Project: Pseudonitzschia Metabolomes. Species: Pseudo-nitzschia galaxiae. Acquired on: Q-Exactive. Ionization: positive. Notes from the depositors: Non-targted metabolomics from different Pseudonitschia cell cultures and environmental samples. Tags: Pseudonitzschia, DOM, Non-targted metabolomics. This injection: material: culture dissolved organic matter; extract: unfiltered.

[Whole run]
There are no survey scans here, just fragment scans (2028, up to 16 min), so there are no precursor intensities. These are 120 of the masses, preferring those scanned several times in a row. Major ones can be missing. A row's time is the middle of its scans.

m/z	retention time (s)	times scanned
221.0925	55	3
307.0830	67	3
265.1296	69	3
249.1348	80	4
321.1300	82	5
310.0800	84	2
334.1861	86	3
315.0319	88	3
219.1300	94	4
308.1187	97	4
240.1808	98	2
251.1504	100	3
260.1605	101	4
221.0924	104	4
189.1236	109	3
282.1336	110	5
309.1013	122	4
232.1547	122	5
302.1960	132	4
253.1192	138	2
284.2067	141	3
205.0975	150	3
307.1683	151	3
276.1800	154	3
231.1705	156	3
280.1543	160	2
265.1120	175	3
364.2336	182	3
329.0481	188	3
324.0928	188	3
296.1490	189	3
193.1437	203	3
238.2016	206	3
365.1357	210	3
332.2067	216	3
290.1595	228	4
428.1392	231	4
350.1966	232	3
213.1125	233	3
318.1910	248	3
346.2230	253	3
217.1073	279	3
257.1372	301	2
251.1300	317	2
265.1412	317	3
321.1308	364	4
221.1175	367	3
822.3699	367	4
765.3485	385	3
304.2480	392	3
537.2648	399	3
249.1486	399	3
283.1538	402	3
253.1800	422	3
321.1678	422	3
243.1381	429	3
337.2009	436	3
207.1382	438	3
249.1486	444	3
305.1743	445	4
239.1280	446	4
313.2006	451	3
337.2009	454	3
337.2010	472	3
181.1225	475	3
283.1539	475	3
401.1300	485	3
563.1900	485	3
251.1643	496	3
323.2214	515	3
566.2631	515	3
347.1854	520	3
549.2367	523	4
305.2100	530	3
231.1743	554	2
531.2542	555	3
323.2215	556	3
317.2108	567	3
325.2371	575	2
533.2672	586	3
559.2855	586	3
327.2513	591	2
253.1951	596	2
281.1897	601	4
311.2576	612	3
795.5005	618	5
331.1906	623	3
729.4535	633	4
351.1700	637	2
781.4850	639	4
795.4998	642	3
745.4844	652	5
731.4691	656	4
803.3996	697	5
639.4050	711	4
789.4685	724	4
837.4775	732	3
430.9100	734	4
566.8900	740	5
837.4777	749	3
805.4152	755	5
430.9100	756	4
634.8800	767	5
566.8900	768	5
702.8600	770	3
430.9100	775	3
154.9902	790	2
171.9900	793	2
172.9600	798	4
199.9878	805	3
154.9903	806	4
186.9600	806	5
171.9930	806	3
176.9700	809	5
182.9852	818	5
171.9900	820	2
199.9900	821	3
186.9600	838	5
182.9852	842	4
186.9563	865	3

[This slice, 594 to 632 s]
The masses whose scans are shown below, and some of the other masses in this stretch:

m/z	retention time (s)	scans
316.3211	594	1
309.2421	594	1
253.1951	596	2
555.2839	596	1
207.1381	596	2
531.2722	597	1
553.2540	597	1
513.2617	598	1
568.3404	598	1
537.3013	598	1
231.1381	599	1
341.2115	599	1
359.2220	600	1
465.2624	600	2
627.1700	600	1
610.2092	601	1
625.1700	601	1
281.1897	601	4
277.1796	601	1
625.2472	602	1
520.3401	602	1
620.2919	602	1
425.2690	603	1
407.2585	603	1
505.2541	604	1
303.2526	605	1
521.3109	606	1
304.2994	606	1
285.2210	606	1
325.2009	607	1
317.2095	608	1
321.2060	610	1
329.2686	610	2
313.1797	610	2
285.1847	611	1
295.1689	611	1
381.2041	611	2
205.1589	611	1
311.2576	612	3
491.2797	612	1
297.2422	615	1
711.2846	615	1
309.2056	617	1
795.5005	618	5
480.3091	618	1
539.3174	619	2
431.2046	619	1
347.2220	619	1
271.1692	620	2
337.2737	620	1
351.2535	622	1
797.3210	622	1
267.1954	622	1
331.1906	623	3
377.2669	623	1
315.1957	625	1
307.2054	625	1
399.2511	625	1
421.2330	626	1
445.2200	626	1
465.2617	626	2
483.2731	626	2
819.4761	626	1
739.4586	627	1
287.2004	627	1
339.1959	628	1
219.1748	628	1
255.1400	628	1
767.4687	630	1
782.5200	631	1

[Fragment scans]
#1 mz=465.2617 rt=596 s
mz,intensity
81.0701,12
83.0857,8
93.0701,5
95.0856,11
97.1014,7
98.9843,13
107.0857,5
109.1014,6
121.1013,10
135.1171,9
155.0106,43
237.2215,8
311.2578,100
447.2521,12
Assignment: Losses from the precursor: H2O to 447.2521. Assigned product ions: 311.2578 C19H35O3+, 155.0106 C3H8O5P+. Best ion formula, uncertain: C22H42O8P+. (p = 0.81)

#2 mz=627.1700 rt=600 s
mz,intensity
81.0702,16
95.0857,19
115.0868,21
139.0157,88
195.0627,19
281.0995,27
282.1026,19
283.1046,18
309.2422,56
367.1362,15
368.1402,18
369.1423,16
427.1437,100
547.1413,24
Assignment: By mass alone: 115.0868 C5H11N2O+, 95.0857 C7H11+, 81.0702 C6H9+.

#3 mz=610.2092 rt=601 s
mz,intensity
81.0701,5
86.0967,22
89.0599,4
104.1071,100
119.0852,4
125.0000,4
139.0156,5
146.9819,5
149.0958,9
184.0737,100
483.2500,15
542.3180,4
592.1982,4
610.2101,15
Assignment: By mass alone: 104.1071 C5H14NO+, 86.0967 C5H12N+.

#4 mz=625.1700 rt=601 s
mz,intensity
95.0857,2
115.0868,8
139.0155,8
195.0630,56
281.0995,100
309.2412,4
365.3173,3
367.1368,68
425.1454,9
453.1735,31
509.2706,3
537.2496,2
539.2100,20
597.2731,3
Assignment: By mass alone: 115.0868 C5H11N2O+. Formula candidates: C21H34N2NaO18+, score 0.31.

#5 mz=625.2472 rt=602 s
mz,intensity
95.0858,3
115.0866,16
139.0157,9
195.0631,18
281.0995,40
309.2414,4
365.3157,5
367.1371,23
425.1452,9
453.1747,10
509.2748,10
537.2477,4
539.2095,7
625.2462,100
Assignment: Tentatively CC1CC(=O)OC(C)CC(=O)OC(C)CC(=O)OC(C)CC(=O)OC(C)CC(=O)OC(C)CC(=O)OC(C)CC(=O)O1 (C28H42O14, [M+Na]+). (p = 0.52). Class: Carboxylic acids and derivatives. A better scan would help confirm this.
Structure candidates for C28H42O14 [M+Na]+, most likely first:
CC1CC(=O)OC(C)CC(=O)OC(C)CC(=O)OC(C)CC(=O)OC(C)CC(=O)OC(C)CC(=O)OC(C)CC(=O)O1 52%
CCC1OC(=O)C(CC)OC(=O)C(CC)OC(=O)C(CC)OC(=O)C(CC)OC(=O)C(CC)OC(=O)C(CC)OC1=O 5%
none of these 43%

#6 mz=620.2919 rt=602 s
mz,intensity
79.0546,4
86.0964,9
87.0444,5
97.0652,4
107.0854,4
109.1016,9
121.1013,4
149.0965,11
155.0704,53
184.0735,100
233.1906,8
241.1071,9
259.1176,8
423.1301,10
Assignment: Comes out with scan 5, and the two masses fit one molecule, C28H42O14, as [M+Na]+ there and [M+NH4]+ here. From this scan alone: Formula candidates: C28H46NO14+, score 0.80. Under C28H46NO14+: peaks explained: 155.0704 C8H11O3+, 149.0965 C10H13O+, 109.1016 C8H13+.

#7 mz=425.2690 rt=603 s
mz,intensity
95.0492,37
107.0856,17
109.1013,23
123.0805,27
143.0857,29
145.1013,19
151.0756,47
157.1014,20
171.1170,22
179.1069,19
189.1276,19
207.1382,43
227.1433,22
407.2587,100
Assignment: Composition C27H37O4+; not identified further. (p = 0.98)

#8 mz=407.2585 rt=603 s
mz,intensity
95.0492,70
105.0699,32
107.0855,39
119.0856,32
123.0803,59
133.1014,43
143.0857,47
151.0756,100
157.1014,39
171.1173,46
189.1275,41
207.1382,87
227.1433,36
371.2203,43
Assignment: Fragments: 207.1382 C13H19O2+, 151.0756 C9H11O2+. Composition C27H35O3+; not identified further. (p = 0.98)

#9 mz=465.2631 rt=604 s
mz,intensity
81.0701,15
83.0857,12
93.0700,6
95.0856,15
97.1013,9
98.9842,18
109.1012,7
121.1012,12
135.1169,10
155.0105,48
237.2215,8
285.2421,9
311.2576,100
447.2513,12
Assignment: Fragment formulas: 311.2576 C19H35O3+, 155.0105 C3H8O5P+, 98.9842 H4O4P+. Best ion formula, uncertain: C22H42O8P+. (p = 0.81)

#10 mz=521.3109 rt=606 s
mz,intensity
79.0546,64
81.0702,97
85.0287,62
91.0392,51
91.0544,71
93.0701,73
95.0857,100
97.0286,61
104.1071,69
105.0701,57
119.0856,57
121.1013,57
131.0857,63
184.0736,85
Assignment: By mass alone: 104.1071 C5H14NO+, 95.0857 C7H11+, 93.0701 C7H9+, 91.0544 C7H7+, 81.0702 C6H9+.

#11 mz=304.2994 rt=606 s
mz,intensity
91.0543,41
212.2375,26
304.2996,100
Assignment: Assigned product ions: 212.2375 C14H30N+, 91.0543 C7H7+. [M]+ of C21H38N: Benzododecinium, CCCCCCCCCCCC[N+](C)(C)Cc1ccccc1, or an isomer much like it. (p = 0.97) Class: Benzene and substituted derivatives.

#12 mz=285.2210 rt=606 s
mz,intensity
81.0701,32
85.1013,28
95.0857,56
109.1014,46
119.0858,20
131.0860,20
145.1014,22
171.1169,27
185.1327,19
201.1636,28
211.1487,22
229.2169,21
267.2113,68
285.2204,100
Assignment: Assigned product ions: 267.2113 C20H27+, 109.1014 C8H13+, 95.0857 C7H11+. Composition C20H29O+; not identified further. (p = 1.00)

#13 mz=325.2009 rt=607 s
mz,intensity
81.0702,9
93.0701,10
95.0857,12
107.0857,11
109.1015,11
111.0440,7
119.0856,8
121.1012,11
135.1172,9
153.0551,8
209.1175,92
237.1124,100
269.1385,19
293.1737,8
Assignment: Losses from the precursor: C4H8 to 269.1385. Assigned ions: 269.1385 C14H21O5+, 237.1124 C13H17O4+, 209.1175 C12H17O3+. Likely formula C18H28O5 ([M+H]+, ion C18H29O5+). (p = 0.86)

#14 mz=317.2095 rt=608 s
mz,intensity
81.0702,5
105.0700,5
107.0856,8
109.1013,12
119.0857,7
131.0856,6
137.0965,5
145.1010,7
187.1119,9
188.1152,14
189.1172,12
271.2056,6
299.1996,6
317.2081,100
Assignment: Losses from the precursor: H2O to 299.1996. Best ion formula, uncertain: C18H30NaO3+. Another ion of the same compound would help confirm this. (p = 0.65)

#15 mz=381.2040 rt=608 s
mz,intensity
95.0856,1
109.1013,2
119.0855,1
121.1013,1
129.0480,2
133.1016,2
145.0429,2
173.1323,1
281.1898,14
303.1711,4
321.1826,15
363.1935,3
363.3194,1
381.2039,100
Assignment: Fragment formulas: 363.1935 C22H28NaO3+, 321.1826 C20H26NaO2+, 281.1898 C20H25O+. Likely formula C22H30O4 ([M+Na]+, ion C22H30NaO4+). (p = 0.97)

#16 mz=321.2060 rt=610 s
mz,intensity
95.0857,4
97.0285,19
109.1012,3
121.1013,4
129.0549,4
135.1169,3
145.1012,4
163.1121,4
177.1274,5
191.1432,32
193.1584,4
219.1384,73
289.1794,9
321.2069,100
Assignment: Peaks explained: 219.1384 C14H19O2+, 191.1432 C13H19O+. Likely formula C19H28O4 ([M+H]+, ion C19H29O4+). (p = 0.72)

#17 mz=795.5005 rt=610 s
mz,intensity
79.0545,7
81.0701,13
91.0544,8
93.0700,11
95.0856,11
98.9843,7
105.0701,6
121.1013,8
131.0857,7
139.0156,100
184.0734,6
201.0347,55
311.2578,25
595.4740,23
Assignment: By mass alone: 121.1013 C9H13+, 95.0856 C7H11+, 93.0700 C7H9+, 91.0544 C7H7+, 81.0701 C6H9+.

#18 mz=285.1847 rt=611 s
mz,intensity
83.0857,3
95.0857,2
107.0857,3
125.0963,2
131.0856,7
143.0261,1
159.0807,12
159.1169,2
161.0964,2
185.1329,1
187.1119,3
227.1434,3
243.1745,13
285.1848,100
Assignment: Assigned product ions: 243.1745 C17H23O+, 159.0807 C11H11O+. Composition C19H25O2+; not identified further. (p = 0.98)

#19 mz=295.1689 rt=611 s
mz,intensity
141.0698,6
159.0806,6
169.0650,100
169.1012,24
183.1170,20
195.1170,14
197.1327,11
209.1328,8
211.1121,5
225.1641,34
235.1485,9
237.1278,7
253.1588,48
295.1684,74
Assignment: Best ion formula, uncertain: C20H23O2+. (p = 0.65)

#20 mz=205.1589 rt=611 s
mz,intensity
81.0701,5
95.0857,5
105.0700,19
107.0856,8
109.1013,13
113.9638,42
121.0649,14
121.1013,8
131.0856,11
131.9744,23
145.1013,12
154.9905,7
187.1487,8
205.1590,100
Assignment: Losses from the precursor: H2O to 187.1487. Assigned ions: 121.0649 C8H9O+, 109.1013 C8H13+, 105.0700 C8H9+. Composition C14H21O+; not identified further. (p = 1.00)

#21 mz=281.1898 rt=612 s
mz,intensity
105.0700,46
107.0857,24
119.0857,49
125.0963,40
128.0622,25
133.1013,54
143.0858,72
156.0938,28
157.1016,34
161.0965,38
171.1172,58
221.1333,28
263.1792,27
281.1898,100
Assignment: Assigned product ions: 171.1172 C13H15+, 143.0858 C11H11+. Composition C20H25O+; not identified further. (p = 1.00)

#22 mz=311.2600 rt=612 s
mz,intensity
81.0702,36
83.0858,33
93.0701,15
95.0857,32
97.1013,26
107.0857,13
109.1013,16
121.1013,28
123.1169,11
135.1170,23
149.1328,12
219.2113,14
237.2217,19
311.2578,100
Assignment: Peaks explained: 83.0858 C6H11+, 81.0702 C6H9+. A weak lead: MG 16:1, C19H36O4, [M+H-H2O]+. (p = 0.77)

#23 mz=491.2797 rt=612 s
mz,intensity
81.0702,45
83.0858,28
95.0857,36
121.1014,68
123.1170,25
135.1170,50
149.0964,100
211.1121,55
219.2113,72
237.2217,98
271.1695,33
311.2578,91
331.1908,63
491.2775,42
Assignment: Formula candidates: C31H39O5+, score 0.83. Under C31H39O5+: fragments: 237.2217 C16H29O+, 149.0964 C10H13O+.

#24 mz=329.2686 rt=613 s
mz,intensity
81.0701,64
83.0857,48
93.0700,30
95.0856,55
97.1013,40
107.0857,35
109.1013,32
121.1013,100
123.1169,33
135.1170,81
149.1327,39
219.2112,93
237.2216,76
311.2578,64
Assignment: Elutes with scan 22, and together they fit one molecule, C19H36O4, as [M+H-H2O]+ there and [M+H]+ here. So this ion is probably C19H37O4+.

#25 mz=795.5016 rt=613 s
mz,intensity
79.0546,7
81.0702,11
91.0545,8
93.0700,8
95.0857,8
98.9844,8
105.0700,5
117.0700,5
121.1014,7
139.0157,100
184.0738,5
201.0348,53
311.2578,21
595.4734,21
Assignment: By mass alone: 95.0857 C7H11+, 93.0700 C7H9+, 91.0545 C7H7+, 81.0702 C6H9+, 79.0546 C6H7+.

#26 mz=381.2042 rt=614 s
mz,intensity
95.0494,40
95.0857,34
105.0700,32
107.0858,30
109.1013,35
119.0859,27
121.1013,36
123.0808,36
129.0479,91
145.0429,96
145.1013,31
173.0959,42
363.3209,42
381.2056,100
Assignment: Peaks explained: 173.0959 C12H13O+, 121.1013 C9H13+, 95.0494 C6H7O+. Best ion formula, uncertain: C22H30NaO4+. (p = 0.76).
Structure candidates for C22H30O4 [M+Na]+, most likely first:
Canrenoic acid, CC12CCC(=O)C=C1C=CC1C2CCC2(C)C1CCC2(O)CCC(=O)O 7%
Indoxamycin F, C=C1C(O)C(C)(C=CC(=O)O)C2C(C)=CC3(C)C(C(C)=CC)OC1C23C 4%
none of these 89%

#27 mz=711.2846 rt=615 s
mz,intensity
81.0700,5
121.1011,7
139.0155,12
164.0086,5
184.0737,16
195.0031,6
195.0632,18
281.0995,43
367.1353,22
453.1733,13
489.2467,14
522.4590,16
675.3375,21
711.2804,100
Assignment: By mass alone: 121.1011 C9H13+, 81.0700 C6H9+.

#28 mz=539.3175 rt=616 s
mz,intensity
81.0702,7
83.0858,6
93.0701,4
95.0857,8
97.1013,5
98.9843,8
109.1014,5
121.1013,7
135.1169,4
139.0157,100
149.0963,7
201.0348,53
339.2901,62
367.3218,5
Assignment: Peaks explained: 339.2901 C21H39O3+, 139.0157 C3H8O4P+. Best ion formula, uncertain: C26H52O7PS+. (p = 0.61)

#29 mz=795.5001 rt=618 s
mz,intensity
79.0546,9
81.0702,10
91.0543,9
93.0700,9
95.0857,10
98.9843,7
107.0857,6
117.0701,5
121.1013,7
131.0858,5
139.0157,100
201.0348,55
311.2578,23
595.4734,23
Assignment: By mass alone: 95.0857 C7H11+, 93.0700 C7H9+, 91.0543 C7H7+, 81.0702 C6H9+, 79.0546 C6H7+.

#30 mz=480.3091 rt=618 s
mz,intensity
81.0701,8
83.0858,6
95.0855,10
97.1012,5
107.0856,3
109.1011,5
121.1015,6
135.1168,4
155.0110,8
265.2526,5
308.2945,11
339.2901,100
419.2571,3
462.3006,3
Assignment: Peaks explained: 339.2901 C21H39O3+, 308.2945 C20H38NO+, 155.0110 C3H8O5P+, 121.1015 C9H13+, 95.0855 C7H11+, 81.0701 C6H9+. Level 3: LPE 18:1 | C23H46NO7P | [M+H]+. Double-bond position and branching are not determined.

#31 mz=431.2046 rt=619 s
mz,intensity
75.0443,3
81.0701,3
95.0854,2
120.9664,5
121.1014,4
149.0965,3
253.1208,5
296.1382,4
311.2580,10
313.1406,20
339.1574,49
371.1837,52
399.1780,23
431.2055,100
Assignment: Losses from the precursor: CH4O to 399.1780, C2H4O2 to 371.1837. Fragment formulas: 371.1837 C20H28NaO5+, 339.1574 C19H24NaO4+. Likely formula C22H32O7 ([M+Na]+, ion C22H32NaO7+). (p = 0.78)

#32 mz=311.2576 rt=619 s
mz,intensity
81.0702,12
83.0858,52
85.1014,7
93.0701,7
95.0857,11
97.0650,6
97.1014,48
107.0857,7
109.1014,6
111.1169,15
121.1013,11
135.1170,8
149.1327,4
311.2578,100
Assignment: Peaks explained: 111.1169 C8H15+, 97.1014 C7H13+, 83.0858 C6H11+, 81.0702 C6H9+. Composition C19H35O3+; not identified further. (p = 1.00) Class: Glycerolipids.

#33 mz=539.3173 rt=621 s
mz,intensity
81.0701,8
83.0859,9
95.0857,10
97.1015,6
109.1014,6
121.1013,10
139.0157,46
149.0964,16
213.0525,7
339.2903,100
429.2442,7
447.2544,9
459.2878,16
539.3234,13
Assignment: Fragment formulas: 339.2903 C21H39O3+, 139.0157 C3H8O4P+. Best ion formula, uncertain: C26H52O7PS+. (p = 0.61)

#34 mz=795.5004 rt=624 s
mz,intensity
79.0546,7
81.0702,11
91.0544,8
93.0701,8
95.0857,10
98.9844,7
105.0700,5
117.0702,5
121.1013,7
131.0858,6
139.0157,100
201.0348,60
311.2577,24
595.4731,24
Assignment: By mass alone: 121.1013 C9H13+, 95.0857 C7H11+, 93.0701 C7H9+, 91.0544 C7H7+, 81.0702 C6H9+.

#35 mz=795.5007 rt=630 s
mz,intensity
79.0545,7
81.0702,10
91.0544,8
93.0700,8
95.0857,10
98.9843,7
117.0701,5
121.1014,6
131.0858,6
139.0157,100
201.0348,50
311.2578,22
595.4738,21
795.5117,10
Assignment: By mass alone: 95.0857 C7H11+, 93.0700 C7H9+, 91.0544 C7H7+, 81.0702 C6H9+, 79.0545 C6H7+.

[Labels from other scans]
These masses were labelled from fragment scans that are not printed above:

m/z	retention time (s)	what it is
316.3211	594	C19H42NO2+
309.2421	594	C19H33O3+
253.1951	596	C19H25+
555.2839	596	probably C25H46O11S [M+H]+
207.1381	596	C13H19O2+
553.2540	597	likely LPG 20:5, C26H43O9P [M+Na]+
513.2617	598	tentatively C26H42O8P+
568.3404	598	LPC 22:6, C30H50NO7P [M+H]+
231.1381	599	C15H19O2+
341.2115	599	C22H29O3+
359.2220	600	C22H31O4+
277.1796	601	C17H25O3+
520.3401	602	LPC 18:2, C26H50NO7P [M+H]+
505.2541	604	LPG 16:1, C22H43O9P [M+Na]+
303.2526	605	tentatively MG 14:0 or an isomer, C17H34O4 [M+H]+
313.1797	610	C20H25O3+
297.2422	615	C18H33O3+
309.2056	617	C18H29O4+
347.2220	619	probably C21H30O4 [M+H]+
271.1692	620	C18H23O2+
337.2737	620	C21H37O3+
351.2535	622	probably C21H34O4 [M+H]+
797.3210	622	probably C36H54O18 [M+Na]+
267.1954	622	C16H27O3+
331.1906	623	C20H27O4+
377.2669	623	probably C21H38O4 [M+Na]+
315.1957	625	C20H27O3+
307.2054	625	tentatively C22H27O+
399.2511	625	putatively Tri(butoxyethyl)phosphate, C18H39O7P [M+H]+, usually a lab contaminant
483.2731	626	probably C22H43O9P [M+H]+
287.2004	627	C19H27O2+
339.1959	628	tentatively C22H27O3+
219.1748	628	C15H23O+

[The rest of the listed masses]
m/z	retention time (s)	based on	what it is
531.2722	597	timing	probably [M+H]+ of the molecule that gives 553.2540 (likely LPG 20:5)
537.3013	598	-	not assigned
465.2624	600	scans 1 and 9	tentatively C22H42O8P+
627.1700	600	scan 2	not assigned
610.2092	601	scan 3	not assigned
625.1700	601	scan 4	not assigned
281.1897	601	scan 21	C20H25O+
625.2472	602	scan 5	tentatively CC1CC(=O)OC(C)CC(=O)OC(C)CC(=O)OC(C)CC(=O)OC(C)CC(=O)OC(C)CC(=O)OC(C)CC(=O)O1, C28H42O14 [M+Na]+, usually a lab contaminant
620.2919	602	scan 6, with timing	probably [M+NH4]+ of the molecule that gives 625.2472 (C28H42O14), usually a lab contaminant
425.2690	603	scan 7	C27H37O4+
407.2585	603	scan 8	C27H35O3+
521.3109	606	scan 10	not assigned
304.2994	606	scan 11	Benzododecinium or an isomer, C21H38N [M]+, usually a lab contaminant
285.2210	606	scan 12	C20H29O+
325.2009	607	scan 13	probably C18H28O5 [M+H]+
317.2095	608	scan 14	tentatively C18H30NaO3+
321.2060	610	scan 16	probably C19H28O4 [M+H]+
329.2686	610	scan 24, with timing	probably [M+H]+ of the molecule that gives 311.2576 (tentatively MG 16:1)
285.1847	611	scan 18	C19H25O2+
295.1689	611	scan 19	tentatively C20H23O2+
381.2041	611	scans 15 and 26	probably C22H30O4 [M+Na]+
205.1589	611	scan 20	C14H21O+
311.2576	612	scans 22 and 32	tentatively MG 16:1, C19H36O4 [M+H-H2O]+
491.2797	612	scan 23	not assigned
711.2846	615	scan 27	not assigned
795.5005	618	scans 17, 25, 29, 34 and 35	not assigned
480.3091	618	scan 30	LPE 18:1, C23H46NO7P [M+H]+
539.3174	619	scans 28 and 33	tentatively C26H52O7PS+
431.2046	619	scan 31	probably C22H32O7 [M+Na]+
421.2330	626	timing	probably [M+Na]+ of the molecule that gives 399.2511 (putatively Tri(butoxyethyl)phosphate), usually a lab contaminant
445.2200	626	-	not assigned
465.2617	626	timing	probably [M+H-H2O]+ of the molecule that gives 483.2731 (C22H43O9P)
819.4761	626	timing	probably [2M+Na]+ of the molecule that gives 399.2511 (putatively Tri(butoxyethyl)phosphate), usually a lab contaminant
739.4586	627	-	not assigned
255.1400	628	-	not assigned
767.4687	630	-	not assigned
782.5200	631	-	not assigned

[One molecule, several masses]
- At 597 s, 2 masses probably come from one molecule, likely LPG 20:5 (C26H43O9P): 553.2540 [M+Na]+ and 531.2722 [M+H]+.
- At 602 s, 2 masses probably come from one molecule, tentatively CC1CC(=O)OC(C)CC(=O)OC(C)CC(=O)OC(C)CC(=O)OC(C)CC(=O)OC(C)CC(=O)OC(C)CC(=O)O1 (C28H42O14), usually a lab contaminant: 625.2472 [M+Na]+ and 620.2919 [M+NH4]+.
- At 612 s, 2 masses probably come from one molecule, tentatively MG 16:1 (C19H36O4): 311.2576 [M+H-H2O]+ and 329.2686 [M+H]+.
- At 625 s, 3 masses probably come from one molecule, putatively Tri(butoxyethyl)phosphate (C18H39O7P), usually a lab contaminant: 399.2511 [M+H]+, 421.2330 [M+Na]+ and 819.4761 [2M+Na]+.
- At 626 s, 2 masses probably come from one molecule, C22H43O9P: 483.2731 [M+H]+ and 465.2617 [M+H-H2O]+.